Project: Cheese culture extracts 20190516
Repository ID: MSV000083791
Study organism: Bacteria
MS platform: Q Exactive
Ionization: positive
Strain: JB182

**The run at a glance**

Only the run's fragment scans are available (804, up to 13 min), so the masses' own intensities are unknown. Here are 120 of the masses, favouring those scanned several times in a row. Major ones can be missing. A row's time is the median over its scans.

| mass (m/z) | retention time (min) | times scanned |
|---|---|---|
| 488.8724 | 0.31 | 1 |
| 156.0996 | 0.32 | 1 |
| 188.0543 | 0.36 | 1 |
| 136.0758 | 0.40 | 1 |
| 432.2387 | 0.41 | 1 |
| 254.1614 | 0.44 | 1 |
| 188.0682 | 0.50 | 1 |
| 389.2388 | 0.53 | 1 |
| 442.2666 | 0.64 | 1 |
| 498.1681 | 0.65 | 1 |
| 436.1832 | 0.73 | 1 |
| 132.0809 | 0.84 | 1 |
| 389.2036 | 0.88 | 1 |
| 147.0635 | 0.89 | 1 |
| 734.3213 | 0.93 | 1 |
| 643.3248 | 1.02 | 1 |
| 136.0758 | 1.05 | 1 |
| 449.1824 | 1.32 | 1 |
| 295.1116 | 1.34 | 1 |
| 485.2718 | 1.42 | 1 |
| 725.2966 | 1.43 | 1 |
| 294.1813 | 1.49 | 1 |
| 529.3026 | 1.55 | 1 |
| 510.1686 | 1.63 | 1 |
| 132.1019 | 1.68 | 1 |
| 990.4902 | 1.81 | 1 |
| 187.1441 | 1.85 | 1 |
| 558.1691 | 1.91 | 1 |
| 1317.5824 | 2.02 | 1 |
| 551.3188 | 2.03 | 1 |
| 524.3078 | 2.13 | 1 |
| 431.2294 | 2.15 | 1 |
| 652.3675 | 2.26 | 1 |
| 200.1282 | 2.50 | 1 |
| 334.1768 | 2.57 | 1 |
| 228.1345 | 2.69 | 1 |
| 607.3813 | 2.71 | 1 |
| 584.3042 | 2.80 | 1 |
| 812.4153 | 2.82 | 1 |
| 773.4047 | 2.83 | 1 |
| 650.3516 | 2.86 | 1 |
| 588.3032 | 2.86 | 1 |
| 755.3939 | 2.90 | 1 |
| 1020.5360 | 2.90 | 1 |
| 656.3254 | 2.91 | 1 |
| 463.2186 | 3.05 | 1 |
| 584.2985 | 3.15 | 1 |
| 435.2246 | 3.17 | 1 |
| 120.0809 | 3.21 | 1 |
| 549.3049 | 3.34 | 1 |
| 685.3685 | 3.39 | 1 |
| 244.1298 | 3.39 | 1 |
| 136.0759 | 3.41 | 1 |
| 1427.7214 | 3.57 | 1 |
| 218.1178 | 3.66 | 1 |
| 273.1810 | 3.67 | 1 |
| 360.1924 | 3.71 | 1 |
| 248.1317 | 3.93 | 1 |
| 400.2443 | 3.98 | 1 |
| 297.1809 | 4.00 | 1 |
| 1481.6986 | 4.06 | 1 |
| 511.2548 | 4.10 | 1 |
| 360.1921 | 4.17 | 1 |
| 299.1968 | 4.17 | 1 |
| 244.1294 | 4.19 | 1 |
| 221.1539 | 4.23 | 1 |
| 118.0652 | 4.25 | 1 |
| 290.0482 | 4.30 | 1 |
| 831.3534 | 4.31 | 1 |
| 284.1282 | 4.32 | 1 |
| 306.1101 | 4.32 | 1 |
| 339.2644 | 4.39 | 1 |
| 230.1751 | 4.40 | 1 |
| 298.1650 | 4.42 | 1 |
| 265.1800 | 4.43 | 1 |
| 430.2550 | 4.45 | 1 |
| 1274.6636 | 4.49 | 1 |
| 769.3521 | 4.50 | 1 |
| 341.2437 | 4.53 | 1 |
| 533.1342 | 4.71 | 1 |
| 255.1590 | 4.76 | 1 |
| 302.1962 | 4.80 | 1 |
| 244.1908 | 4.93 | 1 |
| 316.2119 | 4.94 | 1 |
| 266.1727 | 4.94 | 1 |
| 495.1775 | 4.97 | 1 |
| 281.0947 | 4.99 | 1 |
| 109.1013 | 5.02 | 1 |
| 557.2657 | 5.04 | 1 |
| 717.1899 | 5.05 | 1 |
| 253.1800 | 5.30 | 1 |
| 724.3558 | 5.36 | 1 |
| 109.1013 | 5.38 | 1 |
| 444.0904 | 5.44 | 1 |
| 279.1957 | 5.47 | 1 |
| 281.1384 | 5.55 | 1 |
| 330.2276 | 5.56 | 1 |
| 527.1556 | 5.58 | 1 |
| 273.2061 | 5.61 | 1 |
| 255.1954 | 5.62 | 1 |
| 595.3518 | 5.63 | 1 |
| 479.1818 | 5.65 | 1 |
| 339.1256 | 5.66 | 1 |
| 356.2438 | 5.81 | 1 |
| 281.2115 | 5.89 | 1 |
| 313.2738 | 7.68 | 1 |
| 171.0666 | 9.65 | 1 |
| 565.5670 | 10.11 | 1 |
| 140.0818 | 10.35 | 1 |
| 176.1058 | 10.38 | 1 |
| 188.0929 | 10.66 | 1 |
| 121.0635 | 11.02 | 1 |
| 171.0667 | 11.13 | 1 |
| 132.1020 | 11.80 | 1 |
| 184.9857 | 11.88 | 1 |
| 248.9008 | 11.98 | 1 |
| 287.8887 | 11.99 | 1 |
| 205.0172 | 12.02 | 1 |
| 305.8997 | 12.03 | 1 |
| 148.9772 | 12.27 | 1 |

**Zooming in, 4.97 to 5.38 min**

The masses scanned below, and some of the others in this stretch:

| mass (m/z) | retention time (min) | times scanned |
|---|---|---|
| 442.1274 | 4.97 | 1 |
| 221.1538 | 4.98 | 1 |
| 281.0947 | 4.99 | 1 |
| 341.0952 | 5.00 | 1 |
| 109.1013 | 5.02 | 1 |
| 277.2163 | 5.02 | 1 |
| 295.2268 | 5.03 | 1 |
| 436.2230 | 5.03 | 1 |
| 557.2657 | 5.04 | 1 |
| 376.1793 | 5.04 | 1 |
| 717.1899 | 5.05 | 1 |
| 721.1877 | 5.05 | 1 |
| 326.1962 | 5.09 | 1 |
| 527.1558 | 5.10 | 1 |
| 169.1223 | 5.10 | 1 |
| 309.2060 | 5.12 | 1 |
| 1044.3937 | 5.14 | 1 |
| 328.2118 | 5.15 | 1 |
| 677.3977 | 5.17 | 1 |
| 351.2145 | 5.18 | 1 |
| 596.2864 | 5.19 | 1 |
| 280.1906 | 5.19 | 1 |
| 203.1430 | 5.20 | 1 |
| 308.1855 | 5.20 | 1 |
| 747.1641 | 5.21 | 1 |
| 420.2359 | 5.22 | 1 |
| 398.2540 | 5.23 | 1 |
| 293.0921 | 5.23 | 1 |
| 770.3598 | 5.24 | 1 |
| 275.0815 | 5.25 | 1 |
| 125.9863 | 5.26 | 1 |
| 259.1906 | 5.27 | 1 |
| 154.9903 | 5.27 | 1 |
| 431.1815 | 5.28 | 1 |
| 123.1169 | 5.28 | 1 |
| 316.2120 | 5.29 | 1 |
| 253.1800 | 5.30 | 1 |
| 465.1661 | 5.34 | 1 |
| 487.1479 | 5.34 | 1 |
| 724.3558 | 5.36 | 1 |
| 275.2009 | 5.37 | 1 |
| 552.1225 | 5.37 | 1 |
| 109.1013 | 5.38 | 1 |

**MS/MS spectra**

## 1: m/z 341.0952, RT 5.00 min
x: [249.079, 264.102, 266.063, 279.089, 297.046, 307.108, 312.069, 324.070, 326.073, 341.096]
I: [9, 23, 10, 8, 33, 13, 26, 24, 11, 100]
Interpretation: Ion C18H17N2O3S+, likely [M+H]+ of C18H16N2O3S; structure open. (p = 0.84).
Fragment ions:
- m/z 249.079 C16H11NO2+•
- m/z 264.102 C17H14NO2+
- m/z 266.063 C16H12NOS+
- m/z 279.089 C17H13NO3+•
- m/z 297.046 C16H11NO3S+•
- m/z 307.108 C18H15N2O3+
- m/z 312.069 C17H14NO3S+
- m/z 324.070 C18H14NO3S+
- m/z 326.073 C17H14N2O3S+•
- m/z 341.096 C18H17N2O3S+ (precursor)

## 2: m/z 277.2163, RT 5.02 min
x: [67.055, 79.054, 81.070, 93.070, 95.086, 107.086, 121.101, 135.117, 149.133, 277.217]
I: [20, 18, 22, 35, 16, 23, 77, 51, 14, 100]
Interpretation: Composition C18H29O2+; not identified further. (p = 1.00).
Fragment ions:
- m/z 67.055 C5H7+
- m/z 79.054 C6H7+
- m/z 81.070 C6H9+
- m/z 93.070 C7H9+
- m/z 95.086 C7H11+
- m/z 107.086 C8H11+
- m/z 121.101 C9H13+
- m/z 135.117 C10H15+
- m/z 149.133 C11H17+
- m/z 277.217 C18H29O2+ (precursor)

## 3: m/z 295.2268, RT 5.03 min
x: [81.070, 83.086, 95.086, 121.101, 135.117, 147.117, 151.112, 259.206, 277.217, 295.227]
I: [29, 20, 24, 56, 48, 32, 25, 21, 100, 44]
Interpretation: Composition C18H31O3+; not identified further. (p = 1.00).
Fragment ions:
- m/z 81.070 C6H9+
- m/z 83.086 C6H11+
- m/z 95.086 C7H11+
- m/z 121.101 C9H13+
- m/z 135.117 C10H15+
- m/z 147.117 C11H15+
- m/z 151.112 C10H15O+
- m/z 259.206 C18H27O+
- m/z 277.217 C18H29O2+
- m/z 295.227 C18H31O3+ (precursor)

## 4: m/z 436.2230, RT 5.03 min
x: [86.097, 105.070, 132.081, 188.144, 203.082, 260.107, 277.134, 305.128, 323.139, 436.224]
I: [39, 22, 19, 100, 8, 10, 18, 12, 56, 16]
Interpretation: Level 4: C25H29N3O4 | [M+H]+.
Fragment ions:
- m/z 86.097 C5H12N+
- m/z 105.070 C8H9+
- m/z 132.081 C9H10N+
- m/z 188.144 C13H18N+
- m/z 203.082 C11H11N2O2+
- m/z 260.107 C18H14NO+
- m/z 277.134 C18H17N2O+
- m/z 305.128 C19H17N2O2+
- m/z 323.139 C19H19N2O3+
- m/z 436.224 C25H30N3O4+ (precursor)

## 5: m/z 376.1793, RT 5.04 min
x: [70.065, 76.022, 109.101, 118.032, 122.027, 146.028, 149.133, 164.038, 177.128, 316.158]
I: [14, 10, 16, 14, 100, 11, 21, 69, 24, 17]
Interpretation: Ion C17H30NO6S+, likely [M+H]+ of C17H29NO6S; structure open. (p = 0.95). Class: Carboxylic acids and derivatives.
Ranked candidates for C17H29NO6S [M+H]+:
- CC(=O)NC(CSC1CC(=O)OC1CCCCCCC(C)O)C(=O)O (in silico), p=12%
- not listed, p=88%
Fragment ions:
- m/z 70.065 C4H8N+
- m/z 76.022 C2H6NS+
- m/z 109.101 C8H13+
- m/z 118.032 C4H8NOS+
- m/z 122.027 C3H8NO2S+
- m/z 146.028 C5H8NO2S+
- m/z 149.133 C11H17+
- m/z 164.038 C5H10NO3S+
- m/z 177.128 C12H17O+
- m/z 316.158 C15H26NO4S+

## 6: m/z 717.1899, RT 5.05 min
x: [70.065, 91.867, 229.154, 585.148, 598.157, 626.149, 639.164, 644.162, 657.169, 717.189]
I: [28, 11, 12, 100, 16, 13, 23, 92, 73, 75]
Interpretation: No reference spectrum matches. Formula: undetermined. Neutral losses: C2H4O2 to 657.169, C5H8O4 to 585.148. Fragments with one fitting formula: 70.065 C4H8N+. Often a marker: 70.065 (proline immonium); isomers are possible.

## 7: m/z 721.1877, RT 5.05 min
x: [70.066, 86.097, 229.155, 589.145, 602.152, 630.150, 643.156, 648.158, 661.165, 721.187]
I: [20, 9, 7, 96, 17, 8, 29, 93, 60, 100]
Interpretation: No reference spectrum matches. Formula: undetermined. Neutral losses: C5H8O4 to 589.145. Fragments with one fitting formula: 86.097 C5H12N+, 70.066 C4H8N+. Often a marker: 70.066 (proline immonium); isomers are possible.

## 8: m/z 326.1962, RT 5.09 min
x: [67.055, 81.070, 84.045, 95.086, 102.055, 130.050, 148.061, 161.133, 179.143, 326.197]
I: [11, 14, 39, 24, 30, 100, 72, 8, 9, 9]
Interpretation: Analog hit: 3-hydroxylauroyl glutamic acid | CCCCCCCCCC(O)CC(=O)NC(CCC(=O)O)C(=O)O | [M+H-H2O]+ | delta -2.0157 | -H2. Ion formula C17H28NO5+.
Fragment ions:
- m/z 67.055 C5H7+
- m/z 81.070 C6H9+
- m/z 84.045 C4H6NO+
- m/z 95.086 C7H11+
- m/z 102.055 C4H8NO2+
- m/z 130.050 C5H8NO3+
- m/z 148.061 C5H10NO4+
- m/z 161.133 C12H17+
- m/z 179.143 C12H19O+
- m/z 326.197 C17H28NO5+ (precursor)

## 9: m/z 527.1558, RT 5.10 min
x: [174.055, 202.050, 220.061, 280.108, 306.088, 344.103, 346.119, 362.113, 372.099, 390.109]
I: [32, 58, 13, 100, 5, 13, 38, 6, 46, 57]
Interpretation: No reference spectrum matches. Candidate ion formulas, none certain: C28H23N4O7+ 0.27.

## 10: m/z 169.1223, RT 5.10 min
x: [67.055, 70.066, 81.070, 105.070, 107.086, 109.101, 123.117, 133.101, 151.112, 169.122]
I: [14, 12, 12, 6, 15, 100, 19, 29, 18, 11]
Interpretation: 3-hydroxy-4-decenoic acid, C10H18O3, [M+H-H2O]+, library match (level 2). SMILES OC(=O)CC(O)C=CCCCCC In shorthand, FA 10:1;O.
Fragment ions:
- m/z 67.055 C5H7+
- m/z 81.070 C6H9+
- m/z 105.070 C8H9+
- m/z 107.086 C8H11+
- m/z 109.101 C8H13+
- m/z 123.117 C9H15+
- m/z 133.101 C10H13+
- m/z 151.112 C10H15O+
- m/z 169.122 C10H17O2+ (precursor)

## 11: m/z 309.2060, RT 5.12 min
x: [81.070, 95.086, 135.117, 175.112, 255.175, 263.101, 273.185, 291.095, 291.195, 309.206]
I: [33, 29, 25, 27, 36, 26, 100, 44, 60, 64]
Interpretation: Composition C18H29O4+; not identified further. (p = 1.00).
Fragment ions:
- m/z 81.070 C6H9+
- m/z 95.086 C7H11+
- m/z 135.117 C10H15+
- m/z 175.112 C12H15O+
- m/z 255.175 C18H23O+
- m/z 273.185 C18H25O2+
- m/z 291.195 C18H27O3+
- m/z 309.206 C18H29O4+ (precursor)

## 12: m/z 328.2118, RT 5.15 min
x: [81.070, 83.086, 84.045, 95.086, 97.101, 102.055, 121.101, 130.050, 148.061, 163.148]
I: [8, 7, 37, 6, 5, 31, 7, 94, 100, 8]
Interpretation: Composition C17H30NO5+; not identified further. (p = 0.99). Class: Carboxylic acids and derivatives.
Fragment ions:
- m/z 81.070 C6H9+
- m/z 83.086 C6H11+
- m/z 84.045 C4H6NO+
- m/z 95.086 C7H11+
- m/z 97.101 C7H13+
- m/z 102.055 C4H8NO2+
- m/z 121.101 C9H13+
- m/z 130.050 C5H8NO3+
- m/z 148.061 C5H10NO4+
- m/z 163.148 C12H19+

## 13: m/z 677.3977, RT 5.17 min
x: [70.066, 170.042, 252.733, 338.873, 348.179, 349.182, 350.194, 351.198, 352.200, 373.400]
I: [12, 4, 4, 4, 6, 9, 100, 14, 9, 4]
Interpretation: Ion C34H58N2NaO10+, likely [2M+Na]+ of C17H29NO5; structure open. (p = 0.74). Class: Carboxylic acids and derivatives. Another ion of the same compound would help confirm this.
Fragment ions:
- m/z 70.066 C4H8N+
- m/z 348.179 C17H27NNaO5+
- m/z 350.194 C17H29NNaO5+

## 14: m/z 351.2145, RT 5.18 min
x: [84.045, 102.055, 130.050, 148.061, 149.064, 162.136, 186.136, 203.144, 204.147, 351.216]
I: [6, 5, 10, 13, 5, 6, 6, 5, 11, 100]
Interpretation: Tentative composition C18H32NaO5+. This spectrum alone may not be enough to confirm it.

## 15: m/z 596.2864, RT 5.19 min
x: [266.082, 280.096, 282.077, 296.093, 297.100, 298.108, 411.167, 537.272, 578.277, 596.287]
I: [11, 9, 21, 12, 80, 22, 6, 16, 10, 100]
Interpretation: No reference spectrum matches. Candidate ion formulas, none certain: C28H47NNaO9S+ 0.80. The first would be C28H47NO9S as [M+Na]+. If C28H47NNaO9S+: peaks explained: 578.277 C28H45NNaO8S+, 297.100 C11H21O7S+, 296.093 C12H19NNaO4S+, 280.096 C17H14NO3+. Neutral losses: H2O to 578.277.

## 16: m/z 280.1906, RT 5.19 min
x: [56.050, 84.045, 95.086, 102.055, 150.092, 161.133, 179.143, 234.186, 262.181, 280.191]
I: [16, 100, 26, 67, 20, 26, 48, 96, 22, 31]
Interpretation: Composition C16H26NO3+; not identified further. (p = 0.99).
Fragment ions:
- m/z 56.050 C3H6N+
- m/z 84.045 C4H6NO+
- m/z 95.086 C7H11+
- m/z 102.055 C4H8NO2+
- m/z 150.092 C9H12NO+
- m/z 161.133 C12H17+
- m/z 179.143 C12H19O+
- m/z 234.186 C15H24NO+
- m/z 262.181 C16H24NO2+
- m/z 280.191 C16H26NO3+ (precursor)

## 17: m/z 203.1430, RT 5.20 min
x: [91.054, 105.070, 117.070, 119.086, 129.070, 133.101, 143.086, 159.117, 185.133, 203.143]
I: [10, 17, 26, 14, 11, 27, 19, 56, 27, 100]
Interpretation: Composition C14H19O+; not identified further. (p = 1.00).
Fragment ions:
- m/z 91.054 C7H7+
- m/z 105.070 C8H9+
- m/z 117.070 C9H9+
- m/z 119.086 C9H11+
- m/z 129.070 C10H9+
- m/z 133.101 C10H13+
- m/z 143.086 C11H11+
- m/z 159.117 C12H15+
- m/z 185.133 C14H17+
- m/z 203.143 C14H19O+ (precursor)

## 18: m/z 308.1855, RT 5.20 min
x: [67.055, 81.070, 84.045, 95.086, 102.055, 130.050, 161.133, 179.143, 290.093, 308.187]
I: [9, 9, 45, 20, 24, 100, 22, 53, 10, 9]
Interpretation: Composition C17H26NO4+; not identified further. (p = 1.00). Class: Carboxylic acids and derivatives.
Fragment ions:
- m/z 67.055 C5H7+
- m/z 81.070 C6H9+
- m/z 84.045 C4H6NO+
- m/z 95.086 C7H11+
- m/z 102.055 C4H8NO2+
- m/z 130.050 C5H8NO3+
- m/z 161.133 C12H17+
- m/z 179.143 C12H19O+
- m/z 308.187 C17H26NO4+ (precursor)

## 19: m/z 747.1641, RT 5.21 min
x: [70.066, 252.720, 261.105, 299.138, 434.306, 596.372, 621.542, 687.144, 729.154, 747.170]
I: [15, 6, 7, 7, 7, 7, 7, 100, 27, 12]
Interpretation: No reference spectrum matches. Candidate ion formulas, none certain: C30H36ClN2O18+ 0.09. Neutral losses: H2O to 729.154, C2H4O2 to 687.144. Fragments with one fitting formula: 70.066 C4H8N+.

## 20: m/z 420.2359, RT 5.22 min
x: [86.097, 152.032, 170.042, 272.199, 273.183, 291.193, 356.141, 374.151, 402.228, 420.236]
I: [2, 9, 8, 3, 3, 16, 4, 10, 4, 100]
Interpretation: Ion C21H35NNaO6+, likely [M+Na]+ of C21H35NO6; structure open. (p = 0.76).
Fragment ions:
- m/z 86.097 C5H12N+
- m/z 152.032 C5H7NNaO3+
- m/z 170.042 C5H9NNaO4+
- m/z 272.199 C16H27NNaO+
- m/z 273.183 C16H26NaO2+
- m/z 291.193 C16H28NaO3+
- m/z 420.236 C21H35NNaO6+ (precursor)

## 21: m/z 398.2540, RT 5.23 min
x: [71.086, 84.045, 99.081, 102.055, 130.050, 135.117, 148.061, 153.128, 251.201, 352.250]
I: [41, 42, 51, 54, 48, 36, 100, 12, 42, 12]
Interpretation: Appears at about the same time as scan 20, and the two masses fit one molecule, C21H35NO6, as [M+Na]+ there and [M+H]+ here. So this ion is probably C21H36NO6+.
Fragment ions:
- m/z 71.086 C5H11+
- m/z 84.045 C4H6NO+
- m/z 102.055 C4H8NO2+
- m/z 130.050 C5H8NO3+
- m/z 135.117 C10H15+
- m/z 148.061 C5H10NO4+
- m/z 153.128 C10H17O+
- m/z 251.201 C16H27O2+
- m/z 352.250 C20H34NO4+

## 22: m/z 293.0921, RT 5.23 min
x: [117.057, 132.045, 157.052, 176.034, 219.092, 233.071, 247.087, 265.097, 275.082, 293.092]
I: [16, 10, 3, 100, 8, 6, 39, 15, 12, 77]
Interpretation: Ion C17H13N2O3+, likely [M+H]+ of C17H12N2O3; structure open. (p = 0.98). Class: Indoles and derivatives.
Fragment ions:
- m/z 117.057 C8H7N+•
- m/z 132.045 C8H6NO+
- m/z 176.034 C9H6NO3+
- m/z 219.092 C15H11N2+
- m/z 233.071 C15H9N2O+
- m/z 247.087 C16H11N2O+
- m/z 265.097 C16H13N2O2+
- m/z 275.082 C17H11N2O2+
- m/z 293.092 C17H13N2O3+ (precursor)

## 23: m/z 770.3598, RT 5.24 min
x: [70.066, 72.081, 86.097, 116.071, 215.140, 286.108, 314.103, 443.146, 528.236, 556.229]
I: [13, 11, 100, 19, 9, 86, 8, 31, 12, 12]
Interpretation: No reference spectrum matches. Formula: undetermined. Fragments with one fitting formula: 116.071 C5H10NO2+, 86.097 C5H12N+, 72.081 C4H10N+, 70.066 C4H8N+. Often a marker: 86.097 (leucine or isoleucine immonium); isomers are possible.

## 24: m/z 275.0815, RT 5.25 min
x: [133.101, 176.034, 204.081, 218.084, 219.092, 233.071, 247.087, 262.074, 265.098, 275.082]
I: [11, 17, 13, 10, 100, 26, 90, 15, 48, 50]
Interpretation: Appears at about the same time as scan 22, and together they fit one molecule, C17H12N2O3, as [M+H]+ there and [M+H-H2O]+ here. So this ion is probably C17H11N2O2+.
Fragment ions:
- m/z 204.081 C15H10N+
- m/z 219.092 C15H11N2+
- m/z 233.071 C15H9N2O+
- m/z 247.087 C16H11N2O+
- m/z 262.074 C16H10N2O2+•
- m/z 275.082 C17H11N2O2+ (precursor)

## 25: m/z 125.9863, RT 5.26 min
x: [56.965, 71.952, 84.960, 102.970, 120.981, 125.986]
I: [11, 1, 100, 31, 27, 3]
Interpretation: Likely calcium adduct ion: CaC3H4NO2+. (p = 0.65)

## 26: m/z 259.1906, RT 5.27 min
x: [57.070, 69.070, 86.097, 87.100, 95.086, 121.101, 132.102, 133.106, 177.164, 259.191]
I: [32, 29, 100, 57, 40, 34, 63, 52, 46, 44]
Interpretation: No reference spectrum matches. Formula: undetermined. Fragments with one fitting formula: 95.086 C7H11+, 86.097 C5H12N+, 69.070 C5H9+, 57.070 C4H9+. Often a marker: 86.097 (leucine or isoleucine immonium); isomers are possible.

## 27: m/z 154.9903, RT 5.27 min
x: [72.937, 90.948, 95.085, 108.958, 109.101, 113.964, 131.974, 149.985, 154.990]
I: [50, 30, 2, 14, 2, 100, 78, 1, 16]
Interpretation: Likely inorganic or metal-containing ion. (p = 0.80)

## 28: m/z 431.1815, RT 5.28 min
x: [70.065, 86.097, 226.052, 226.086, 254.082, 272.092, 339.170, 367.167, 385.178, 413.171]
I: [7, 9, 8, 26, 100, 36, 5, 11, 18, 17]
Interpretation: Ion C22H27N2O7+, likely [M+H]+ of C22H26N2O7; structure open. (p = 0.94). Class: Carboxylic acids and derivatives.
Fragment ions:
- m/z 70.065 C4H8N+
- m/z 86.097 C5H12N+
- m/z 226.086 C14H12NO2+
- m/z 254.082 C15H12NO3+
- m/z 272.092 C15H14NO4+
- m/z 339.170 C20H23N2O3+
- m/z 367.167 C21H23N2O4+
- m/z 385.178 C21H25N2O5+
- m/z 413.171 C22H25N2O6+

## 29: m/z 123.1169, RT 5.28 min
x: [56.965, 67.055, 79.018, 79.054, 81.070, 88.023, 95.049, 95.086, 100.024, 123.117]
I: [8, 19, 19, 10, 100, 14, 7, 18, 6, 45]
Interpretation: Composition C9H15+; not identified further. (p = 1.00).
Fragment ions:
- m/z 67.055 C5H7+
- m/z 79.054 C6H7+
- m/z 81.070 C6H9+
- m/z 95.086 C7H11+
- m/z 123.117 C9H15+ (precursor)

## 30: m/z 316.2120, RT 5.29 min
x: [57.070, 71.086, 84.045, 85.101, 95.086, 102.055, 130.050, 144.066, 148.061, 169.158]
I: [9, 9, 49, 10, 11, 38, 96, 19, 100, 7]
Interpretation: Glu-C11:0, C16H29NO5, [M+H]+, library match (level 2). SMILES N(C(=O)CCCCCCCCCC)C(CCC(=O)O)C(=O)O Branching and double-bond position are not determined by this spectrum.
Fragment ions:
- m/z 57.070 C4H9+
- m/z 71.086 C5H11+
- m/z 84.045 C4H6NO+
- m/z 85.101 C6H13+
- m/z 95.086 C7H11+
- m/z 102.055 C4H8NO2+
- m/z 130.050 C5H8NO3+
- m/z 148.061 C5H10NO4+
- m/z 169.158 C11H21O+

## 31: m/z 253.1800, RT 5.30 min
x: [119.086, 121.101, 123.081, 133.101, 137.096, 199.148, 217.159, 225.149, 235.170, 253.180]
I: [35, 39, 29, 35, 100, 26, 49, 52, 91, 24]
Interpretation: Composition C15H25O3+; not identified further. (p = 0.99).
Ranked candidates for C15H24O3 [M+H]+:
- 3-Methyl-5-propyl-2-furanheptanoic acid, CCCc1cc(C)c(CCCCCCC(=O)O)o1, p=25%
- 9-(3,5-dimethylfuran-2-yl)-nonanoic acid, Cc1cc(C)c(CCCCCCCCC(=O)O)o1, p=3%
- not listed, p=72%
Fragment ions:
- m/z 119.086 C9H11+
- m/z 121.101 C9H13+
- m/z 123.081 C8H11O+
- m/z 133.101 C10H13+
- m/z 137.096 C9H13O+
- m/z 199.148 C15H19+
- m/z 217.159 C15H21O+
- m/z 225.149 C13H21O3+
- m/z 235.170 C15H23O2+
- m/z 253.180 C15H25O3+ (precursor)

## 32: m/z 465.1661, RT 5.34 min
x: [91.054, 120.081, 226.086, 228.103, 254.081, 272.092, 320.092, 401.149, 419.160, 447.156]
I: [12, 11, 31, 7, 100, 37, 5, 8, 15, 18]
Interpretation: Ion C25H25N2O7+, likely [M+H]+ of C25H24N2O7; structure open. (p = 0.87). Class: Carboxylic acids and derivatives.
Fragment ions:
- m/z 91.054 C7H7+
- m/z 120.081 C8H10N+
- m/z 226.086 C14H12NO2+
- m/z 228.103 C14H14NO2+
- m/z 254.081 C15H12NO3+
- m/z 272.092 C15H14NO4+
- m/z 320.092 C19H14NO4+
- m/z 401.149 C24H21N2O4+
- m/z 419.160 C24H23N2O5+
- m/z 447.156 C25H23N2O6+

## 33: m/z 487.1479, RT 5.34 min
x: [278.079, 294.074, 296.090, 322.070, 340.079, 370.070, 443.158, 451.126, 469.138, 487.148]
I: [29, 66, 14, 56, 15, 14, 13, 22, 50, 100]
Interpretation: Appears at about the same time as scan 32, and the two masses fit one molecule, C25H24N2O7, as [M+H]+ there and [M+Na]+ here. That would make the ion C25H24N2NaO7+.
Fragment ions:
- m/z 278.079 C15H13NNaO3+
- m/z 294.074 C15H13NNaO4+
- m/z 296.090 C15H15NNaO4+
- m/z 340.079 C16H15NNaO6+
- m/z 443.158 C24H24N2NaO5+
- m/z 469.138 C25H22N2NaO6+
- m/z 487.148 C25H24N2NaO7+ (precursor)

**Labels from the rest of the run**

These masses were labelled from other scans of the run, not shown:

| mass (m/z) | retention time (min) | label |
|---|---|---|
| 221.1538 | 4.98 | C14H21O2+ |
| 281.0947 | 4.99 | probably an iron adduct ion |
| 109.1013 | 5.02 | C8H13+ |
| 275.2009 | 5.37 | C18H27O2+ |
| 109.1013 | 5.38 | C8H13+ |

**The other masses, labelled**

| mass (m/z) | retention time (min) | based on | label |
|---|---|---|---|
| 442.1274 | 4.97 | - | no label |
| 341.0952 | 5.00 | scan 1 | probably C18H16N2O3S [M+H]+ |
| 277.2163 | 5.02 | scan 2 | C18H29O2+ |
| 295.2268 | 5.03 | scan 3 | C18H31O3+ |
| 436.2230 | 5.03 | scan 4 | probably C25H29N3O4 [M+H]+ |
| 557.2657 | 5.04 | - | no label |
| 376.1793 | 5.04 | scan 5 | probably C17H29NO6S [M+H]+ |
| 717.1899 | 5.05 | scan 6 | no label |
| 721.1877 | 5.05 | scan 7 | no label |
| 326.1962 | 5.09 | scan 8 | C17H28NO5+ |
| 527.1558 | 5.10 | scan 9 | no label |
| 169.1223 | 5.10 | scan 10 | putatively 3-hydroxy-4-decenoic acid, C10H18O3 [M+H-H2O]+ |
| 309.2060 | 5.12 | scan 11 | C18H29O4+ |
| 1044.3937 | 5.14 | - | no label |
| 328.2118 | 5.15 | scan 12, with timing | probably [M+H]+ of the molecule that gives 677.3977 (C17H29NO5) |
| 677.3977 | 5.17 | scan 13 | probably C17H29NO5 [2M+Na]+ |
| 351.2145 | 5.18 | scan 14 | tentatively C18H32NaO5+ |
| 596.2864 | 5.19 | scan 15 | no label |
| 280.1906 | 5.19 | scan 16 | C16H26NO3+ |
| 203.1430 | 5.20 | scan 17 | C14H19O+ |
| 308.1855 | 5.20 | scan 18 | C17H26NO4+ |
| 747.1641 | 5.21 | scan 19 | no label |
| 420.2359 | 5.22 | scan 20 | probably C21H35NO6 [M+Na]+ |
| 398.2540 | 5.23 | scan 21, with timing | probably [M+H]+ of the molecule that gives 420.2359 (C21H35NO6) |
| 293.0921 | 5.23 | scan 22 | probably C17H12N2O3 [M+H]+ |
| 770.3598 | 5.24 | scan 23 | no label |
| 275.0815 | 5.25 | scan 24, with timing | probably [M+H-H2O]+ of the molecule that gives 293.0921 (C17H12N2O3) |
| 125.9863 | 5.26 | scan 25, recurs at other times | probably a calcium adduct ion (perhaps background, or a peak's tail) |
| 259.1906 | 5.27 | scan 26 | no label |
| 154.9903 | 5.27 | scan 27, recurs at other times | probably an inorganic or metal-containing ion (perhaps background, or a peak's tail) |
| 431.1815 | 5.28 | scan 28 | probably C22H26N2O7 [M+H]+ |
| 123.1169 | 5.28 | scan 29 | C9H15+ |
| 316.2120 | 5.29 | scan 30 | putatively Glu-C11:0 or an isomer, C16H29NO5 [M+H]+ |
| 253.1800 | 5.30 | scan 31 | C15H25O3+ |
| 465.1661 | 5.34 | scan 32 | probably C25H24N2O7 [M+H]+ |
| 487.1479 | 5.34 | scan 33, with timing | probably [M+Na]+ of the molecule that gives 465.1661 (C25H24N2O7) |
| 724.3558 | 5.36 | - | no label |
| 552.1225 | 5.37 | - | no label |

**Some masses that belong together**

- At 5.17 min, 2 masses probably come from one molecule, C17H29NO5: 677.3977 [2M+Na]+ and 328.2118 [M+H]+.
- At 5.22 min, 2 masses probably come from one molecule, C21H35NO6: 420.2359 [M+Na]+ and 398.2540 [M+H]+.
- At 5.23 min, 2 masses probably come from one molecule, C17H12N2O3: 293.0921 [M+H]+ and 275.0815 [M+H-H2O]+.
- At 5.34 min, 2 masses probably come from one molecule, C25H24N2O7: 465.1661 [M+H]+ and 487.1479 [M+Na]+.